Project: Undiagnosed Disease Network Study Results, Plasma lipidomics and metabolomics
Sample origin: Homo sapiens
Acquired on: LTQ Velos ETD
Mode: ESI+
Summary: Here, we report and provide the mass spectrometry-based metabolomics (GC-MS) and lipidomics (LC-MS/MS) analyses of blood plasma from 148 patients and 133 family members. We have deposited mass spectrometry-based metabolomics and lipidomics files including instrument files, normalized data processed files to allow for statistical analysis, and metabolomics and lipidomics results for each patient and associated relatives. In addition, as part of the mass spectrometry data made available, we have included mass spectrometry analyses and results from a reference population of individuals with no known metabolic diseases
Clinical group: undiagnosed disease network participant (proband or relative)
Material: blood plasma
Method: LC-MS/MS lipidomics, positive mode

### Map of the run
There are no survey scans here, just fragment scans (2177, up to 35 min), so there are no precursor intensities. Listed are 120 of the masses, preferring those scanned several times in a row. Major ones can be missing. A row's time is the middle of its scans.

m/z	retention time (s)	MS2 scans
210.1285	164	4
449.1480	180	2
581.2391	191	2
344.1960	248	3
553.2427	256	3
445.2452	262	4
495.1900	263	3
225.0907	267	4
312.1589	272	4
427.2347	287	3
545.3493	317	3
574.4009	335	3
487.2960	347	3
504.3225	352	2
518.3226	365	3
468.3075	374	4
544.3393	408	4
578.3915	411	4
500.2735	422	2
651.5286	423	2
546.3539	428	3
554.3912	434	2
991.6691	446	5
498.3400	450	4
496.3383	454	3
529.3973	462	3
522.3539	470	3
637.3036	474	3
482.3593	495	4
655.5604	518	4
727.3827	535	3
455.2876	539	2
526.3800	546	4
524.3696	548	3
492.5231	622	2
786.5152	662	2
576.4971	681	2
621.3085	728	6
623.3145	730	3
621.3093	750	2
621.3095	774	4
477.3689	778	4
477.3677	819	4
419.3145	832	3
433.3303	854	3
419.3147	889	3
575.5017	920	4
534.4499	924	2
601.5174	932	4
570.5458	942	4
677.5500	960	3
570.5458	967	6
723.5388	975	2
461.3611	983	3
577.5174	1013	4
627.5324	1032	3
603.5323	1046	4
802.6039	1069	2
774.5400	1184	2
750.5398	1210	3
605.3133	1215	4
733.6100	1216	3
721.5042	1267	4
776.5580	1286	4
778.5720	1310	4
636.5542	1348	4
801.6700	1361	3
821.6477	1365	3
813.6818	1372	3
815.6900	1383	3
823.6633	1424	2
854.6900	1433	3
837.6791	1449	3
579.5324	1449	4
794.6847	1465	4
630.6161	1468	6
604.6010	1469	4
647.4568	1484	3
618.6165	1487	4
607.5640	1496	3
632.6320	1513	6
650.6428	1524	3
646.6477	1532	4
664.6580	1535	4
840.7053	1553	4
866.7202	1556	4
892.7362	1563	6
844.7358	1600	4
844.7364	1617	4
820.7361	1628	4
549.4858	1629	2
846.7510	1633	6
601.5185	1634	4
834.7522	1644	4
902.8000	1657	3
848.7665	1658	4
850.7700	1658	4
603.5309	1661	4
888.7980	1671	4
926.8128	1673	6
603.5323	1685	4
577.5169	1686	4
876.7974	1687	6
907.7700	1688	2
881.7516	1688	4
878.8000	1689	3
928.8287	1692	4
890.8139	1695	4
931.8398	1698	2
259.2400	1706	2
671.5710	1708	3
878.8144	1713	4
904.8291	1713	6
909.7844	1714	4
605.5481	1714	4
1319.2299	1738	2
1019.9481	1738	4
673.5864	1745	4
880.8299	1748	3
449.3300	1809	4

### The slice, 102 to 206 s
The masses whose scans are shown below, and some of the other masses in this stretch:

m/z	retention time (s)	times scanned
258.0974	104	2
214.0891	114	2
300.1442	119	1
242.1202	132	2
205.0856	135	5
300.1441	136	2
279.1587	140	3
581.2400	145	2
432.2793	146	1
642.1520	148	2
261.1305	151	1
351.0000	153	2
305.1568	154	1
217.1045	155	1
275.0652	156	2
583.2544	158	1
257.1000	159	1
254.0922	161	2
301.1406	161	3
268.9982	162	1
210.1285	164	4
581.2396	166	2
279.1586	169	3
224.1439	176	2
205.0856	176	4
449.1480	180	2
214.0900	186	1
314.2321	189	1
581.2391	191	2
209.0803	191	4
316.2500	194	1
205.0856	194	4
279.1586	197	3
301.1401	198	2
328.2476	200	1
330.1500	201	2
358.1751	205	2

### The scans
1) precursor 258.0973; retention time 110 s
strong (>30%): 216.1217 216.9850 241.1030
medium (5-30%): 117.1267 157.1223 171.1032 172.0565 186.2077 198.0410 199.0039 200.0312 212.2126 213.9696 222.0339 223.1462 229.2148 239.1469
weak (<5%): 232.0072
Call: Unassigned.

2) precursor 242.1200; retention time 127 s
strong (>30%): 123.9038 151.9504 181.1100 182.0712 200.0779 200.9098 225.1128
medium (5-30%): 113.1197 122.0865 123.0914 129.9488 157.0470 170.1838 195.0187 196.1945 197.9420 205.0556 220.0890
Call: Tentative composition C12H20NO2S+. A better scan would help confirm this. Some main peaks are unassigned, so the spectrum may be mixed.

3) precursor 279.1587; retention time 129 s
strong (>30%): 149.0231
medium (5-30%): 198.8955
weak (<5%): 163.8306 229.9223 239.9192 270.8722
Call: Ion C16H23O4+, likely [M+H]+ of C16H22O4; structure open.
Peak assignments:
149.0231 C8H5O3+

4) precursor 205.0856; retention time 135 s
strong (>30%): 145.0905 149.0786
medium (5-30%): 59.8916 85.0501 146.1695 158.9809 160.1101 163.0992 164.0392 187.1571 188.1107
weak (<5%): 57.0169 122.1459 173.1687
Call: Tentative composition C12H13O3+. A better scan would help confirm this. Some main peaks are unassigned, so the spectrum may be mixed.

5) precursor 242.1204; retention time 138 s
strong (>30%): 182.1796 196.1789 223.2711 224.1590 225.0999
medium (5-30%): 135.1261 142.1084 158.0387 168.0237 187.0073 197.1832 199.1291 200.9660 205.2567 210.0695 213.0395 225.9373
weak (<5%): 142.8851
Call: Tentative composition C12H20NO2S+. Some main peaks are unassigned, so the spectrum may be mixed.

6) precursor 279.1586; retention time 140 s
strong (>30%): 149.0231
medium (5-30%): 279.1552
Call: Ion C16H23O4+, likely [M+H]+ of C16H22O4; structure open. Class: Benzene and substituted derivatives.
Peak assignments:
149.0231 C8H5O3+
Chance of each structure for C16H22O4 [M+H]+:
Dibutyl phthalate, CCCCOC(=O)c1ccccc1C(=O)OCCCC, p=0.27
Octyl hydrogen phthalate, CCCCCCCCOC(=O)c1ccccc1C(=O)O, p=0.06
Diisobutyl phthalate, CC(C)COC(=O)c1ccccc1C(=O)OCC(C)C, p=0.06
something else, p=0.61

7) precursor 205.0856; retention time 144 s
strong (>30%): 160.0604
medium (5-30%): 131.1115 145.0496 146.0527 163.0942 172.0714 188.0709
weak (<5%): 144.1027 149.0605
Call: Tentative composition C12H13O3+. A better scan would help confirm this.

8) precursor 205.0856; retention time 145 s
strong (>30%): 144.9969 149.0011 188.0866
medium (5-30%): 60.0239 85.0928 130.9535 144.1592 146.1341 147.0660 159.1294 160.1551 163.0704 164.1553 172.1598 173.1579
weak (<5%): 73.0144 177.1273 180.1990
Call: Tentative composition C12H13O3+. Possibly formed in the source. Some main peaks are unassigned, so the spectrum may be mixed.

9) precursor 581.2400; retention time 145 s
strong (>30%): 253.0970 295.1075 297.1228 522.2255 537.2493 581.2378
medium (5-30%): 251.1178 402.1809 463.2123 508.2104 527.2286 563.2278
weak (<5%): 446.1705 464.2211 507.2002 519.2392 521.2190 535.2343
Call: Ion C33H33N4O6+, likely [M+H]+ of C33H32N4O6; structure open.
Peak assignments:
581.2378 C33H33N4O6+ precursor
563.2278 C33H31N4O5+
537.2493 C32H33N4O4+
535.2343 C32H31N4O4+
527.2286 C30H31N4O5+
519.2392 C32H31N4O3+
508.2104 C32H30NO5+
402.1809 C24H24N3O3+
297.1228 C17H17N2O3+
295.1075 C17H15N2O3+
253.0970 C15H13N2O2+
251.1178 C16H15N2O+

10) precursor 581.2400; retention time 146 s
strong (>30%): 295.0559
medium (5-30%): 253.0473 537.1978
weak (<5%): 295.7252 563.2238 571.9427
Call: Tentative composition C33H33N4O6+. A better scan would help confirm this.

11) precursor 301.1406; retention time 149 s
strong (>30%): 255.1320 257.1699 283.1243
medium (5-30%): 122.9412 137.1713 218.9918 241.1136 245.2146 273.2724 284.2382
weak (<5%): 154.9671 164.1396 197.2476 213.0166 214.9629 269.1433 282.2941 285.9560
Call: Ion formula C16H22NaO4+; adduct and structure open. This ion alone may not settle the call.

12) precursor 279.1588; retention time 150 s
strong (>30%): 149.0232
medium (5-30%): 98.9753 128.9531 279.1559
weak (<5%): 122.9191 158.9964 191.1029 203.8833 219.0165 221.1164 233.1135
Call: Ion C16H23O4+, likely [M+H]+ of C16H22O4; structure open. A better scan would help confirm this.
Peak assignments:
279.1559 C16H23O4+ precursor
149.0232 C8H5O3+
Chance of each structure for C16H22O4 [M+H]+:
Dibutyl phthalate, CCCCOC(=O)c1ccccc1C(=O)OCCCC, p=0.12
Diisobutyl phthalate, CC(C)COC(=O)c1ccccc1C(=O)OCC(C)C, p=0.04
Octyl hydrogen phthalate, CCCCCCCCOC(=O)c1ccccc1C(=O)O, p=0.03
something else, p=0.81

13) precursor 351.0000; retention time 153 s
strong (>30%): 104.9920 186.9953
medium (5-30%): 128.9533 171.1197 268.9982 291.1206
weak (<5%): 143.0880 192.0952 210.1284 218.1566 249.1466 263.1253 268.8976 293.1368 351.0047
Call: Reads as salt cluster ion (C8H12O8Na5+).

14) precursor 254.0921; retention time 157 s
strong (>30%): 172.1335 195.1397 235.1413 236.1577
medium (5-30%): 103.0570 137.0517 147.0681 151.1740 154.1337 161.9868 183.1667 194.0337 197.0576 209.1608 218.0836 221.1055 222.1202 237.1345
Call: No confident match or formula.

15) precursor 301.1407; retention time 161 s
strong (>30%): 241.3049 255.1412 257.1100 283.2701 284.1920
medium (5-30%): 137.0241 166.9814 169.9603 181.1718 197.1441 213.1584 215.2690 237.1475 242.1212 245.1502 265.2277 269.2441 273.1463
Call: Tentative composition C16H22NaO4+. This ion alone may not settle the call.

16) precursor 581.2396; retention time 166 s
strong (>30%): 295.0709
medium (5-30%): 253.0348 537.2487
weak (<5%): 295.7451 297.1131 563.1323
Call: Tentative composition C33H33N4O6+. Class: Tetrapyrroles and derivatives. A better scan would help confirm this.
Peak assignments:
537.2487 C32H33N4O4+
295.0709 C16H11N2O4+

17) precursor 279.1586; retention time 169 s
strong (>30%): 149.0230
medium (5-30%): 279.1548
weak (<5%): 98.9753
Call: Ion C16H23O4+, likely [M+H]+ of C16H22O4; structure open.
Peak assignments:
149.0230 C8H5O3+
Chance of each structure for C16H22O4 [M+H]+:
Dibutyl phthalate, CCCCOC(=O)c1ccccc1C(=O)OCCCC, p=0.29
Diisobutyl phthalate, CC(C)COC(=O)c1ccccc1C(=O)OCC(C)C, p=0.07
Octyl hydrogen phthalate, CCCCCCCCOC(=O)c1ccccc1C(=O)O, p=0.06
something else, p=0.58

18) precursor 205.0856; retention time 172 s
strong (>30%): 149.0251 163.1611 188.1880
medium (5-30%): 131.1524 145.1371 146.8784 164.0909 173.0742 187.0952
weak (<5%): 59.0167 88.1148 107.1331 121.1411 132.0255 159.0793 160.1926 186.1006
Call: Tentative composition C12H13O3+. A better scan would help confirm this. Some main peaks are unassigned, so the spectrum may be mixed.

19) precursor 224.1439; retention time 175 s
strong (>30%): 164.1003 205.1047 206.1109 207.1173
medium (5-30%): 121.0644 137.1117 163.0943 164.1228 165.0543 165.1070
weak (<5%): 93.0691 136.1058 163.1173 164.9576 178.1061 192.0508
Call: Neutral losses: NH3 to 207.1173.

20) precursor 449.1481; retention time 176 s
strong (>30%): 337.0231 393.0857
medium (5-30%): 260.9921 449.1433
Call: Neutral losses: C4H8 to 393.0857. Formula candidates: C20H25N4O6S+ 0.25.

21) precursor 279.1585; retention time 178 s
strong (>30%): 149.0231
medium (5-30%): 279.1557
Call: Ion C16H23O4+, likely [M+H]+ of C16H22O4; structure open. Class: Benzene and substituted derivatives.
Peak assignments:
279.1557 C16H23O4+ precursor
149.0231 C8H5O3+
Chance of each structure for C16H22O4 [M+H]+:
Dibutyl phthalate, CCCCOC(=O)c1ccccc1C(=O)OCCCC, p=0.27
Diisobutyl phthalate, CC(C)COC(=O)c1ccccc1C(=O)OCC(C)C, p=0.06
Octyl hydrogen phthalate, CCCCCCCCOC(=O)c1ccccc1C(=O)O, p=0.06
something else, p=0.61

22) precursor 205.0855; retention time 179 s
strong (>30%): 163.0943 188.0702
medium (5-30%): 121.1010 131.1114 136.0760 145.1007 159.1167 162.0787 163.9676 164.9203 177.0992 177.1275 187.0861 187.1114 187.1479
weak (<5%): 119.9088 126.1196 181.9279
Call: Tentative composition C12H13O3+. A better scan would help confirm this.

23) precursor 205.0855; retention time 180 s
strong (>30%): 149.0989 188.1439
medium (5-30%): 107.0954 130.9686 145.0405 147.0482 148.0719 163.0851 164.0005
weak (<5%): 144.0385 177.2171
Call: Tentative composition C12H13O3+. A better scan would help confirm this. Some main peaks are unassigned, so the spectrum may be mixed.

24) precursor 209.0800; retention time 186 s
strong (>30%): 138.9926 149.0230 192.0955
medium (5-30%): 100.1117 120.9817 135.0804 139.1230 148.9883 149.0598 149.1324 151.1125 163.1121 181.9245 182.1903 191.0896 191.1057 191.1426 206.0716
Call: Tentative composition C11H13O4+.

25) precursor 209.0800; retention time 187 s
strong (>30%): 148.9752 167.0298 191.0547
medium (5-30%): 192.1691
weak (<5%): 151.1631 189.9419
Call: Tentative composition C11H13O4+. A better scan would help confirm this. Some main peaks are unassigned, so the spectrum may be mixed.

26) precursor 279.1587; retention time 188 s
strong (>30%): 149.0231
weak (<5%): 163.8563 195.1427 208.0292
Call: Ion C16H23O4+, likely [M+H]+ of C16H22O4; structure open.
Peak assignments:
149.0231 C8H5O3+
Chance of each structure for C16H22O4 [M+H]+:
Dibutyl phthalate, CCCCOC(=O)c1ccccc1C(=O)OCCCC, p=0.29
Diisobutyl phthalate, CC(C)COC(=O)c1ccccc1C(=O)OCC(C)C, p=0.07
Octyl hydrogen phthalate, CCCCCCCCOC(=O)c1ccccc1C(=O)O, p=0.06
something else, p=0.58

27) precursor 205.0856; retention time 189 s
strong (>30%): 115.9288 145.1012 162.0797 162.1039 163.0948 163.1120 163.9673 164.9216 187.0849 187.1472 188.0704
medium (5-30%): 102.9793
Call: Tentative composition C12H13O3+. A better scan would help confirm this.

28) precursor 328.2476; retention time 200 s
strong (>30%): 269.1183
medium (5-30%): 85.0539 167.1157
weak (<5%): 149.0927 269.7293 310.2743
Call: Tentative composition C18H34NO4+. A better scan would help confirm this. Some main peaks are unassigned, so the spectrum may be mixed.

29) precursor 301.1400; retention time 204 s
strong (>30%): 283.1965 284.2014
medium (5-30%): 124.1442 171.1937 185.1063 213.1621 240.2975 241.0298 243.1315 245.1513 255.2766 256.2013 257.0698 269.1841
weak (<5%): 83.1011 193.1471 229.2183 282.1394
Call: Tentative composition C16H22NaO4+. A better scan would help confirm this.

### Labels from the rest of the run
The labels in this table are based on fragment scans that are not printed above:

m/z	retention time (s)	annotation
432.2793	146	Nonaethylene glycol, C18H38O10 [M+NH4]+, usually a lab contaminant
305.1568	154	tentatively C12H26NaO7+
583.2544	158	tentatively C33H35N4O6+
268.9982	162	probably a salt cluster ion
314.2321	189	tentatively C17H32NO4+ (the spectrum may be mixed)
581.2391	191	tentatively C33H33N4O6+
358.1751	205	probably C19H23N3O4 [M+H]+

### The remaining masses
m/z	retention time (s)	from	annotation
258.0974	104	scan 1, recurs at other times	unknown (perhaps background, or a peak's tail)
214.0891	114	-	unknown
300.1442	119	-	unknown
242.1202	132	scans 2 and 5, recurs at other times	tentatively C12H20NO2S+ (the spectrum may be mixed) (perhaps background, or a peak's tail)
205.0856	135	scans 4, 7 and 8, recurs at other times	tentatively C12H13O3+ (the spectrum may be mixed) (perhaps background, or a peak's tail)
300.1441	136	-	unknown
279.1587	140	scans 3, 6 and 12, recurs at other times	probably C16H22O4 [M+H]+ (perhaps background, or a peak's tail)
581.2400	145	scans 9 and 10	probably C33H32N4O6 [M+H]+
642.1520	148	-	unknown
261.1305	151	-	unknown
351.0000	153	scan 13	probably a salt cluster ion
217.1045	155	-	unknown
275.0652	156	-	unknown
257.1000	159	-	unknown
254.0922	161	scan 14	unknown
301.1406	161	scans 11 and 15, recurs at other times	probably C16H22NaO4+ (perhaps background, or a peak's tail)
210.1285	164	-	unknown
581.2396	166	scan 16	tentatively C33H33N4O6+
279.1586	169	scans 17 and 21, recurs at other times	probably C16H22O4 [M+H]+ (perhaps background, or a peak's tail)
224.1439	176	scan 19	unknown
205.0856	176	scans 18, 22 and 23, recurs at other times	tentatively C12H13O3+ (the spectrum may be mixed) (perhaps background, or a peak's tail)
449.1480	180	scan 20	unknown
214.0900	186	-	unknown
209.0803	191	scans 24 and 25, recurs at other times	tentatively C11H13O4+ (perhaps background, or a peak's tail)
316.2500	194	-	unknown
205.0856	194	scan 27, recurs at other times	tentatively C12H13O3+ (perhaps background, or a peak's tail)
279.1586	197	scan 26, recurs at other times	probably C16H22O4 [M+H]+ (perhaps background, or a peak's tail)
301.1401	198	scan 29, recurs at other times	tentatively C16H22NaO4+ (perhaps background, or a peak's tail)
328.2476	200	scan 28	tentatively C18H34NO4+ (the spectrum may be mixed)
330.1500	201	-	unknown